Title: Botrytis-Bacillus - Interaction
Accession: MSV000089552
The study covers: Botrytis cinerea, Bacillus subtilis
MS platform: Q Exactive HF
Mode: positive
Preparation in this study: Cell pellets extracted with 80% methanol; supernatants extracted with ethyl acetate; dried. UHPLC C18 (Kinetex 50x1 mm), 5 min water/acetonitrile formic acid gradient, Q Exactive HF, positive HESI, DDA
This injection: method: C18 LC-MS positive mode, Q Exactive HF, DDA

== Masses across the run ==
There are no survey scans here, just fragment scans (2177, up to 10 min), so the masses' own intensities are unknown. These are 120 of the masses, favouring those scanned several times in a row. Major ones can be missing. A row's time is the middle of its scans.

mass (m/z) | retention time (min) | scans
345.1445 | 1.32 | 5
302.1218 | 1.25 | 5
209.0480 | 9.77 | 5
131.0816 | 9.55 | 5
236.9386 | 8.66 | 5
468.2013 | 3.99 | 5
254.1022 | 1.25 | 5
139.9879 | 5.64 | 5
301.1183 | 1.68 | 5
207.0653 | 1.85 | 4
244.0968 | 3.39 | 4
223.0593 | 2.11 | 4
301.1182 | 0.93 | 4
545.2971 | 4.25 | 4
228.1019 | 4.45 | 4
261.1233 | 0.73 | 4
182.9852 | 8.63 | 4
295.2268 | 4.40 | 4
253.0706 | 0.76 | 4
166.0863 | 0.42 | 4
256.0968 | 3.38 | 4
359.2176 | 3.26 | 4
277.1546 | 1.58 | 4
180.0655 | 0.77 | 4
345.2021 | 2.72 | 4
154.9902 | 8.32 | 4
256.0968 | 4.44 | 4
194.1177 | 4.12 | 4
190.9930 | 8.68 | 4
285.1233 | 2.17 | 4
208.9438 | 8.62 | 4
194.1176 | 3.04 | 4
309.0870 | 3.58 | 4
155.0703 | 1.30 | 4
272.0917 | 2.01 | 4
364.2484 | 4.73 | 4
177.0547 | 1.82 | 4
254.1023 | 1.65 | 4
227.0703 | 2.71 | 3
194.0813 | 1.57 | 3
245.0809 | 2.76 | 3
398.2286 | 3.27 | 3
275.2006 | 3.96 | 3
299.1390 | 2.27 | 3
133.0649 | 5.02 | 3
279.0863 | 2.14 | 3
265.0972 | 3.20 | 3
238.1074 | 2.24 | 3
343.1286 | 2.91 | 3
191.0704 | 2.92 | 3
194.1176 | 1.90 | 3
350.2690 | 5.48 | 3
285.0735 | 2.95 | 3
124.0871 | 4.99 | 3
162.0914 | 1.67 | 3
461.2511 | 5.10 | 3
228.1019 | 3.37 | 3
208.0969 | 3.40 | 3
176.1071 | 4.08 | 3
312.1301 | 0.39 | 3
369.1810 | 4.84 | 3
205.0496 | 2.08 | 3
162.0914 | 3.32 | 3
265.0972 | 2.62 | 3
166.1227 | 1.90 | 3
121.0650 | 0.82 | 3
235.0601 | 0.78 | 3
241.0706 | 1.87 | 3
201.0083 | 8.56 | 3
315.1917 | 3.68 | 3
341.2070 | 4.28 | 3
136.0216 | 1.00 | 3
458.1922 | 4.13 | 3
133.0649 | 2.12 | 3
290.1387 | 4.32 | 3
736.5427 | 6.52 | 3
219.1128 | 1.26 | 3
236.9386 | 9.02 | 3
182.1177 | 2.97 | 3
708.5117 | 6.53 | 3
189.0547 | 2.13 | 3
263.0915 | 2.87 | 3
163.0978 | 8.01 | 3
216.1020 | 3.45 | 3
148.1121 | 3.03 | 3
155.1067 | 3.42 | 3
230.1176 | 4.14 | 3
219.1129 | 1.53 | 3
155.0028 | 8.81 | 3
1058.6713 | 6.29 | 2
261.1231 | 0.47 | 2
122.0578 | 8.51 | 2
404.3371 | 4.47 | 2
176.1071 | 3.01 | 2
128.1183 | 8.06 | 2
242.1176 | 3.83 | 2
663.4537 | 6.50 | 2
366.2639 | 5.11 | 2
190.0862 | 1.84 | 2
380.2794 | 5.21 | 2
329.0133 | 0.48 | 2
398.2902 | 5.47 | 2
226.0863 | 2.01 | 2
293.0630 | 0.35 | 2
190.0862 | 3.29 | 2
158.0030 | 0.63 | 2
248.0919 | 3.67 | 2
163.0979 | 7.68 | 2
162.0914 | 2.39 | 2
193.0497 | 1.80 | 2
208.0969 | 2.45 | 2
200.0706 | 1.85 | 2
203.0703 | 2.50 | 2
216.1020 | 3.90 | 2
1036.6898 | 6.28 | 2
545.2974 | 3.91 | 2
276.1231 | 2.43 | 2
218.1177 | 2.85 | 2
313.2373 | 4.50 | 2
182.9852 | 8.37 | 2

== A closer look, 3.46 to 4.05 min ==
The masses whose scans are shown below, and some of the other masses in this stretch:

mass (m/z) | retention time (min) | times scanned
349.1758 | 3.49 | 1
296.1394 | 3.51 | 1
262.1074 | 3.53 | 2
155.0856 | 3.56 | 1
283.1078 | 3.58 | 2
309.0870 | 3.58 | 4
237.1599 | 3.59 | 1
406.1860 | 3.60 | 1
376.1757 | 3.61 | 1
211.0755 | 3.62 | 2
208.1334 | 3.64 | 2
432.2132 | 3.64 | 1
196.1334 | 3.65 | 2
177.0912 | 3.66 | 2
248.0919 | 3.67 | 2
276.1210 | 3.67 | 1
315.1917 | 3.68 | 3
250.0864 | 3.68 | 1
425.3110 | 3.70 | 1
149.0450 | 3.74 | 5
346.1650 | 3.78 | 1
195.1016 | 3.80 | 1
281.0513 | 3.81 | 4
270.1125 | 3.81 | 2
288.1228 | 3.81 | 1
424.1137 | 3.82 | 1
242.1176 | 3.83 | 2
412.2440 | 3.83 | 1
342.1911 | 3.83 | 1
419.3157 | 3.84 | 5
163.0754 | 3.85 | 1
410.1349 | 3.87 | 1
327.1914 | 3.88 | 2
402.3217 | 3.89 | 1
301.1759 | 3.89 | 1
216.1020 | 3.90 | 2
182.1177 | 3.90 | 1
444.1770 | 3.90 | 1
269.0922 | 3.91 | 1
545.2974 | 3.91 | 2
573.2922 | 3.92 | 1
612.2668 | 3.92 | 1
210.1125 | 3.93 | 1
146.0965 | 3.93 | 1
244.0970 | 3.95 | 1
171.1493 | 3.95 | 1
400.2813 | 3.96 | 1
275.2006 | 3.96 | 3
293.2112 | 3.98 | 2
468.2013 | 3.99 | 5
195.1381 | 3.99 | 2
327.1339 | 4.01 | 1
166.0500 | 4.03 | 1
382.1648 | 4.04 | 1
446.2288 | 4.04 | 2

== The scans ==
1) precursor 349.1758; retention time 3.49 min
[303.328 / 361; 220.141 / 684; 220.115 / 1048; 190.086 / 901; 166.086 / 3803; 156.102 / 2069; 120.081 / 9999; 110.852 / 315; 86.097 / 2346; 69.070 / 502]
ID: Ion C18H25N2O5+, likely [M+H]+ of C18H24N2O5; structure open. Likely class: Carboxylic acids and derivatives.
Peak assignments: 69.070 C5H9+ | 86.097 C5H12N+ | 120.081 C8H10N+ | 156.102 C8H14NO2+ | 166.086 C9H12NO2+ | 190.086 C11H12NO2+

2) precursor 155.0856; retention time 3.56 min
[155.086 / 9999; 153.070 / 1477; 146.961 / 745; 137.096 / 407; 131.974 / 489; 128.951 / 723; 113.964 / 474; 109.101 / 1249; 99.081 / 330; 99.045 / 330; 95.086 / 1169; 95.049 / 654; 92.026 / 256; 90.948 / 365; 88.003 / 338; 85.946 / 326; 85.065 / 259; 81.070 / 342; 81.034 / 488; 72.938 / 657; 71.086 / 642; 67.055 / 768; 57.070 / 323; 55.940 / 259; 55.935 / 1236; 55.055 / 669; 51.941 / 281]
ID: Composition C12H11+; not identified further. May be an in-source fragment.

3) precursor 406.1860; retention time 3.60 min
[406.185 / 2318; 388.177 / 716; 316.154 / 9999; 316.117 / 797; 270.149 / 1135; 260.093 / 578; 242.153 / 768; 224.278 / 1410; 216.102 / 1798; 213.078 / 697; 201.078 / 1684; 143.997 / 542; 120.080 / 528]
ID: Ion C21H28NO7+, likely [M+H]+ of C21H27NO7; structure open.
Peak assignments: 120.080 C8H10N+ | 201.078 C12H11NO2+• | 216.102 C13H14NO2+ | 260.093 C14H14NO4+ | 270.149 C17H20NO2+ | 316.154 C18H22NO4+ (C3H6O3 lost) | 388.177 C21H26NO6+ (H2O lost) | 406.185 C21H28NO7+ precursor

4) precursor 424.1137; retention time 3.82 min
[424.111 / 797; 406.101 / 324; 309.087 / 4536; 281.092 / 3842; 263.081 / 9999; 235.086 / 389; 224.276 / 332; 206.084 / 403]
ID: Ion C21H18N3O7+, likely [M+H]+ of C21H17N3O7; structure open.
Candidates for C21H17N3O7 [M+H]+, with the chance of each: O=C(O)CC(NC(=O)c1cc2c([nH]c3ccccc32)c(-c2ccc(CO)o2)n1)C(=O)O (in silico) (0.17) | none of these (0.83)
Peak assignments: 263.081 C16H11N2O2+ | 281.092 C16H13N2O3+ | 309.087 C17H13N2O4+ | 424.111 C21H18N3O7+ precursor

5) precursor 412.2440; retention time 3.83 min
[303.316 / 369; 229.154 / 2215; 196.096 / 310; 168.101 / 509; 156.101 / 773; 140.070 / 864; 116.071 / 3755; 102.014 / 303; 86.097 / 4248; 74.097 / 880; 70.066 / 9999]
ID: [M+H]+ of C20H33N3O6; a weak lead is CCCNC(=O)C1OC1C(=O)NC(C(=O)N1CCCC1C(=O)OCC)C(C)CC or something close to it.
Peak assignments: 70.066 C4H8N+ | 74.097 C4H12N+ | 86.097 C5H12N+ | 116.071 C5H10NO2+ | 140.070 C7H10NO2+ | 156.101 C8H14NO2+

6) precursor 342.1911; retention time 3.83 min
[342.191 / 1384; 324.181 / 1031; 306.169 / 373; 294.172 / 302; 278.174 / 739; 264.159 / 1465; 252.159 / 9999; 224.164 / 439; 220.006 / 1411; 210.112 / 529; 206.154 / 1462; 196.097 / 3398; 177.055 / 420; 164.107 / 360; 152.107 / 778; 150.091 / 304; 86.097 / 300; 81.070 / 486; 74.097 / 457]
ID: Ion C17H28NO6+, likely [M+H]+ of C17H27NO6; structure open.
Peak assignments: 74.097 C4H12N+ | 81.070 C6H9+ | 152.107 C9H14NO+ | 177.055 C10H9O3+ | 196.097 C10H14NO3+ | 206.154 C13H20NO+ | 210.112 C11H16NO3+ | 224.164 C13H22NO2+ | 252.159 C14H22NO3+ (C3H6O3 lost) | 264.159 C15H22NO3+ (C2H6O3 lost) | 324.181 C17H26NO5+ (H2O lost) | 342.191 C17H28NO6+ precursor

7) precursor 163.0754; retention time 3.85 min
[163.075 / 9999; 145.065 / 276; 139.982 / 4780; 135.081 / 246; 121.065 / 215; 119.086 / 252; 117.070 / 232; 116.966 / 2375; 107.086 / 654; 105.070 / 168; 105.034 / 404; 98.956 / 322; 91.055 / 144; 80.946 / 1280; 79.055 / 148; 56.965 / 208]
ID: Composition C10H11O2+; not identified further. This ion alone may not settle the call.

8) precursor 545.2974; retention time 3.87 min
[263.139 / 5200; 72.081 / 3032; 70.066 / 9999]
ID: Tentative composition C28H41N4O7+.
Peak assignments: 70.066 C4H8N+ | 72.081 C4H10N+ | 263.139 C14H19N2O3+

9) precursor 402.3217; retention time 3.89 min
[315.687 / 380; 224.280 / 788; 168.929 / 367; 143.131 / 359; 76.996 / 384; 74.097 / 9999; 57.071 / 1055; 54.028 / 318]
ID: Tentative composition C22H44NO5+.
Peak assignments: 57.071 C4H9+ | 74.097 C4H12N+

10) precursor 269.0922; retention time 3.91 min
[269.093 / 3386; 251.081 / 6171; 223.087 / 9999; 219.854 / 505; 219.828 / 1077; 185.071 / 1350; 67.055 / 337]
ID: [M+H]+ of C15H12N2O3; best candidate, uncertain: 4-oxo-4-(9H-pyrido[3,4-b]indol-1-yl)butanoic acid, O=C(O)CCC(=O)c1nccc2c1[nH]c1ccccc12.
Candidates for C15H12N2O3 [M+H]+, with the chance of each: 4-oxo-4-(9H-pyrido[3,4-b]indol-1-yl)butanoic acid, O=C(O)CCC(=O)c1nccc2c1[nH]c1ccccc12 (0.54) | none of these (0.46)
Peak assignments: 185.071 C11H9N2O+ (C4H4O2 lost) | 223.087 C14H11N2O+ (CH2O2 lost) | 251.081 C15H11N2O2+ (H2O lost) | 269.093 C15H13N2O3+ precursor

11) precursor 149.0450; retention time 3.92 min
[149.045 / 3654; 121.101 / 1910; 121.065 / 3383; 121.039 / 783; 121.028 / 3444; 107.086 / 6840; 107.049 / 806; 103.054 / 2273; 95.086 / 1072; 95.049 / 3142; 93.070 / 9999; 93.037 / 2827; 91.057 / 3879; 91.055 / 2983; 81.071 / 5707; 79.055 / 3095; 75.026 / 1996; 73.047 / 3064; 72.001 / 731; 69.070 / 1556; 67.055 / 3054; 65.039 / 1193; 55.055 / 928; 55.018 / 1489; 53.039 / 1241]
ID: Tentative composition C5H9O5+. This scan alone may not settle the call. Much of the strong signal is not assigned to this ion.

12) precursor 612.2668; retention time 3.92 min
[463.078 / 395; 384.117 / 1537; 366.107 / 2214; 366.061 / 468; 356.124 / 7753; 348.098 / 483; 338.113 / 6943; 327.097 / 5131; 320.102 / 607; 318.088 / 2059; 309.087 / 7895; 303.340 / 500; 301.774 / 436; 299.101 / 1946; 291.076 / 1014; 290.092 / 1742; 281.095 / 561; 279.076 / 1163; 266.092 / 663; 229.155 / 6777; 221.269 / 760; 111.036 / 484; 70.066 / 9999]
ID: Ion C30H38N5O9+, likely [M+H]+ of C30H37N5O9; structure open.
Peak assignments: 70.066 C4H8N+ | 229.155 C11H21N2O3+ | 266.092 C15H12N3O2+ | 279.076 C14H9N5O2+• | 291.076 C15H9N5O2+• | 309.087 C17H13N2O4+ | 318.088 C18H12N3O3+ | 327.097 C15H13N5O4+• | 348.098 C19H14N3O4+ | 356.124 C18H18N3O5+ | 366.061 C19H12NO7+ | 366.107 C16H18N2O8+• | 384.117 C14H18N5O8+

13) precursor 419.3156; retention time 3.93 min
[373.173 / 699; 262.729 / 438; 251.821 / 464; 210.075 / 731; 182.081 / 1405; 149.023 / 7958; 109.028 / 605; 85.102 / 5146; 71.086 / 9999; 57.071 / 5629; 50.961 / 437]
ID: Ion C26H43O4+, likely [M+H]+ of C26H42O4; structure open. Likely class: Benzene and substituted derivatives.
Peak assignments: 57.071 C4H9+ | 71.086 C5H11+ | 85.102 C6H13+ | 109.028 C6H5O2+ | 149.023 C8H5O3+

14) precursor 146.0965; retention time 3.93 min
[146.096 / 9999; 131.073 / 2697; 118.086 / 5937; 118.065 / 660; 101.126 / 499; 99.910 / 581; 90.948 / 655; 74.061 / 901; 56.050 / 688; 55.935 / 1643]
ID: Composition C10H12N+; not identified further. This ion alone may not settle the call.

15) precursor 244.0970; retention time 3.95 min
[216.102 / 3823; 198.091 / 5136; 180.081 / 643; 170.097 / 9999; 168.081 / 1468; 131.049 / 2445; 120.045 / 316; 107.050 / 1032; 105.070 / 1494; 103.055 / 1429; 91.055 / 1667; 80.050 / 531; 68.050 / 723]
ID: Likely 2-(2-formylpyrrol-1-yl)-3-phenylpropanoic acid, O=Cc1cccn1C(Cc1ccccc1)C(=O)O (C14H13NO3, [M+H]+).
Candidates for C14H13NO3 [M+H]+, with the chance of each: 2-(2-formylpyrrol-1-yl)-3-phenylpropanoic acid, O=Cc1cccn1C(Cc1ccccc1)C(=O)O (0.71) | O=C(O)C1=CCC2C(Cc3ccccc3)C(=O)N12 (0.04) | none of these (0.25)
Peak assignments: 68.050 C4H6N+ | 80.050 C5H6N+ | 91.055 C7H7+ benzyl/tropylium | 103.055 C8H7+ | 105.070 C8H9+ | 107.050 C7H7O+ | 131.049 C9H7O+ | 168.081 C12H10N+ (C2H4O3 lost) | 170.097 C12H12N+ (C2H2O3 lost) | 180.081 C13H10N+ (CH2O2 + H2O lost) | 198.091 C13H12NO+ (CH2O2 lost) | 216.102 C13H14NO2+ (CO lost)

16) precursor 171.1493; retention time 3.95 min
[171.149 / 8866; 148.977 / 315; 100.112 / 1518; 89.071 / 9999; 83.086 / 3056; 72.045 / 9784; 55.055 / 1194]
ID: Ion C9H19N2O+, likely [M+H]+ of C9H18N2O; structure open.
Candidates for C9H18N2O [M+H]+, with the chance of each: 3-Cyclohexyl-1,1-dimethylurea, CN(C)C(=O)NC1CCCCC1 (0.28) | none of these (0.72)
Peak assignments: 55.055 C4H7+ | 72.045 C3H6NO+ (C6H13N lost) | 83.086 C6H11+ (C3H8N2O lost) | 89.071 C3H9N2O+ (C6H10 lost) | 100.112 C6H14N+ (C3H5NO lost) | 171.149 C9H19N2O+ precursor

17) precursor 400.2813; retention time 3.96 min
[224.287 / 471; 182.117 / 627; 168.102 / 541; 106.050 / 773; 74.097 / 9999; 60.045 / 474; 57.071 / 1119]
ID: Low-mass fragments fit 106.050 C3H8NO3+, 74.097 C4H12N+.

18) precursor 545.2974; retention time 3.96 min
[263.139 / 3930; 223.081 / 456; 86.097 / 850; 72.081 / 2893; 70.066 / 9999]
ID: Tentative composition C28H41N4O7+.
Peak assignments: 70.066 C4H8N+ | 72.081 C4H10N+ | 86.097 C5H12N+ | 263.139 C14H19N2O3+

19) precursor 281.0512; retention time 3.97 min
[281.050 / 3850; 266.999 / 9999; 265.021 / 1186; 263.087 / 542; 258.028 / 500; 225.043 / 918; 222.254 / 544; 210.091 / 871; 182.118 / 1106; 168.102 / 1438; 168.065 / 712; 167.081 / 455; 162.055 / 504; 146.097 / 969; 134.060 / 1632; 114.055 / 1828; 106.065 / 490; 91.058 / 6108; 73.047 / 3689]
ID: Reads as siloxane background ion.

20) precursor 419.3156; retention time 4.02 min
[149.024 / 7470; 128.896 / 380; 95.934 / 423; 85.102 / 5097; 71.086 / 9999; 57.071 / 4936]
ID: Ion C26H43O4+, likely [M+H]+ of C26H42O4; structure open. Likely class: Benzene and substituted derivatives.
Peak assignments: 57.071 C4H9+ | 71.086 C5H11+ | 85.102 C6H13+ | 149.024 C8H5O3+

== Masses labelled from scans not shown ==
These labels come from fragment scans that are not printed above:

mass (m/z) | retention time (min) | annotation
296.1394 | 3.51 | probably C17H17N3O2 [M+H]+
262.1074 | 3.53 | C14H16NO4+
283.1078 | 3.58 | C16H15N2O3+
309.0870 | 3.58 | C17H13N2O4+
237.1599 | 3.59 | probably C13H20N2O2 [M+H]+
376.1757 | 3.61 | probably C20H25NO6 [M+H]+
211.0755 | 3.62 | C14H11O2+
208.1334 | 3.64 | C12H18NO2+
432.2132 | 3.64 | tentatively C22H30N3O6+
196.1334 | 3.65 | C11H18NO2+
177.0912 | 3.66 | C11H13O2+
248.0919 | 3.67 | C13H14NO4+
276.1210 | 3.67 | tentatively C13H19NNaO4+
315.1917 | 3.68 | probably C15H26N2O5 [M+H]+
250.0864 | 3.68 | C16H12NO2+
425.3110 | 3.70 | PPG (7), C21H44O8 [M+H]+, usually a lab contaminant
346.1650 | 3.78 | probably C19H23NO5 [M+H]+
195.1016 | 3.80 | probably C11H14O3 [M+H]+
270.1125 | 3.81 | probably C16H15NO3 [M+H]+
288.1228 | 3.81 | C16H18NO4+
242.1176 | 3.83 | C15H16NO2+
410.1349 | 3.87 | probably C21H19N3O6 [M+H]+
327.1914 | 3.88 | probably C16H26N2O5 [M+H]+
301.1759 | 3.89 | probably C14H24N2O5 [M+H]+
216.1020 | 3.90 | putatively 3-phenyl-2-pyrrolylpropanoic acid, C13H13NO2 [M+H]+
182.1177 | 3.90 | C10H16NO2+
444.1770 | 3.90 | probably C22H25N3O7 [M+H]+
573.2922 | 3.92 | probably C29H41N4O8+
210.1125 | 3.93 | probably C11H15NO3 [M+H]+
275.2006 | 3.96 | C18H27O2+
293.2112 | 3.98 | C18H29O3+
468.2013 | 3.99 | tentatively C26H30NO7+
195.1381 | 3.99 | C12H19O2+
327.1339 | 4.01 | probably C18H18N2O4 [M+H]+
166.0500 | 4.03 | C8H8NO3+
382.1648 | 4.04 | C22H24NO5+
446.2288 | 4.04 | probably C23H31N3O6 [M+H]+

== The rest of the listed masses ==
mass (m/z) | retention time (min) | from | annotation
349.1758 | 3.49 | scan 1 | probably C18H24N2O5 [M+H]+
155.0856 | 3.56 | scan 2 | probably C12H11+
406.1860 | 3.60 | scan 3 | probably C21H27NO7 [M+H]+
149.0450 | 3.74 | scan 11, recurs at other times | tentatively C5H9O5+ (the spectrum may be mixed) (perhaps background, or a peak's tail)
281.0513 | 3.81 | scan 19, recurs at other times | probably a siloxane background ion (perhaps background, or a peak's tail)
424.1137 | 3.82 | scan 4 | probably C21H17N3O7 [M+H]+
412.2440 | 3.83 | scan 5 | tentatively CCCNC(=O)C1OC1C(=O)NC(C(=O)N1CCCC1C(=O)OCC)C(C)CC or an isomer, C20H33N3O6 [M+H]+
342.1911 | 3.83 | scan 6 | probably C17H27NO6 [M+H]+
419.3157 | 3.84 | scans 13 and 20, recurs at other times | probably C26H42O4 [M+H]+ (perhaps background, or a peak's tail)
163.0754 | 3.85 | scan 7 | probably C10H11O2+
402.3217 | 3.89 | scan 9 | tentatively C22H44NO5+
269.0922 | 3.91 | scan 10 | tentatively 4-oxo-4-(9H-pyrido[3,4-b]indol-1-yl)butanoic acid, C15H12N2O3 [M+H]+
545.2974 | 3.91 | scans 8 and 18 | tentatively C28H41N4O7+
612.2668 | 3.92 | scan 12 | probably C30H37N5O9 [M+H]+
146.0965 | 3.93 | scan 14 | probably C10H12N+
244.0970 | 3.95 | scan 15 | likely 2-(2-formylpyrrol-1-yl)-3-phenylpropanoic acid, C14H13NO3 [M+H]+
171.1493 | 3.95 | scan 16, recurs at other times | probably C9H18N2O [M+H]+ (perhaps background, or a peak's tail)
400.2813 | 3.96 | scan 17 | no label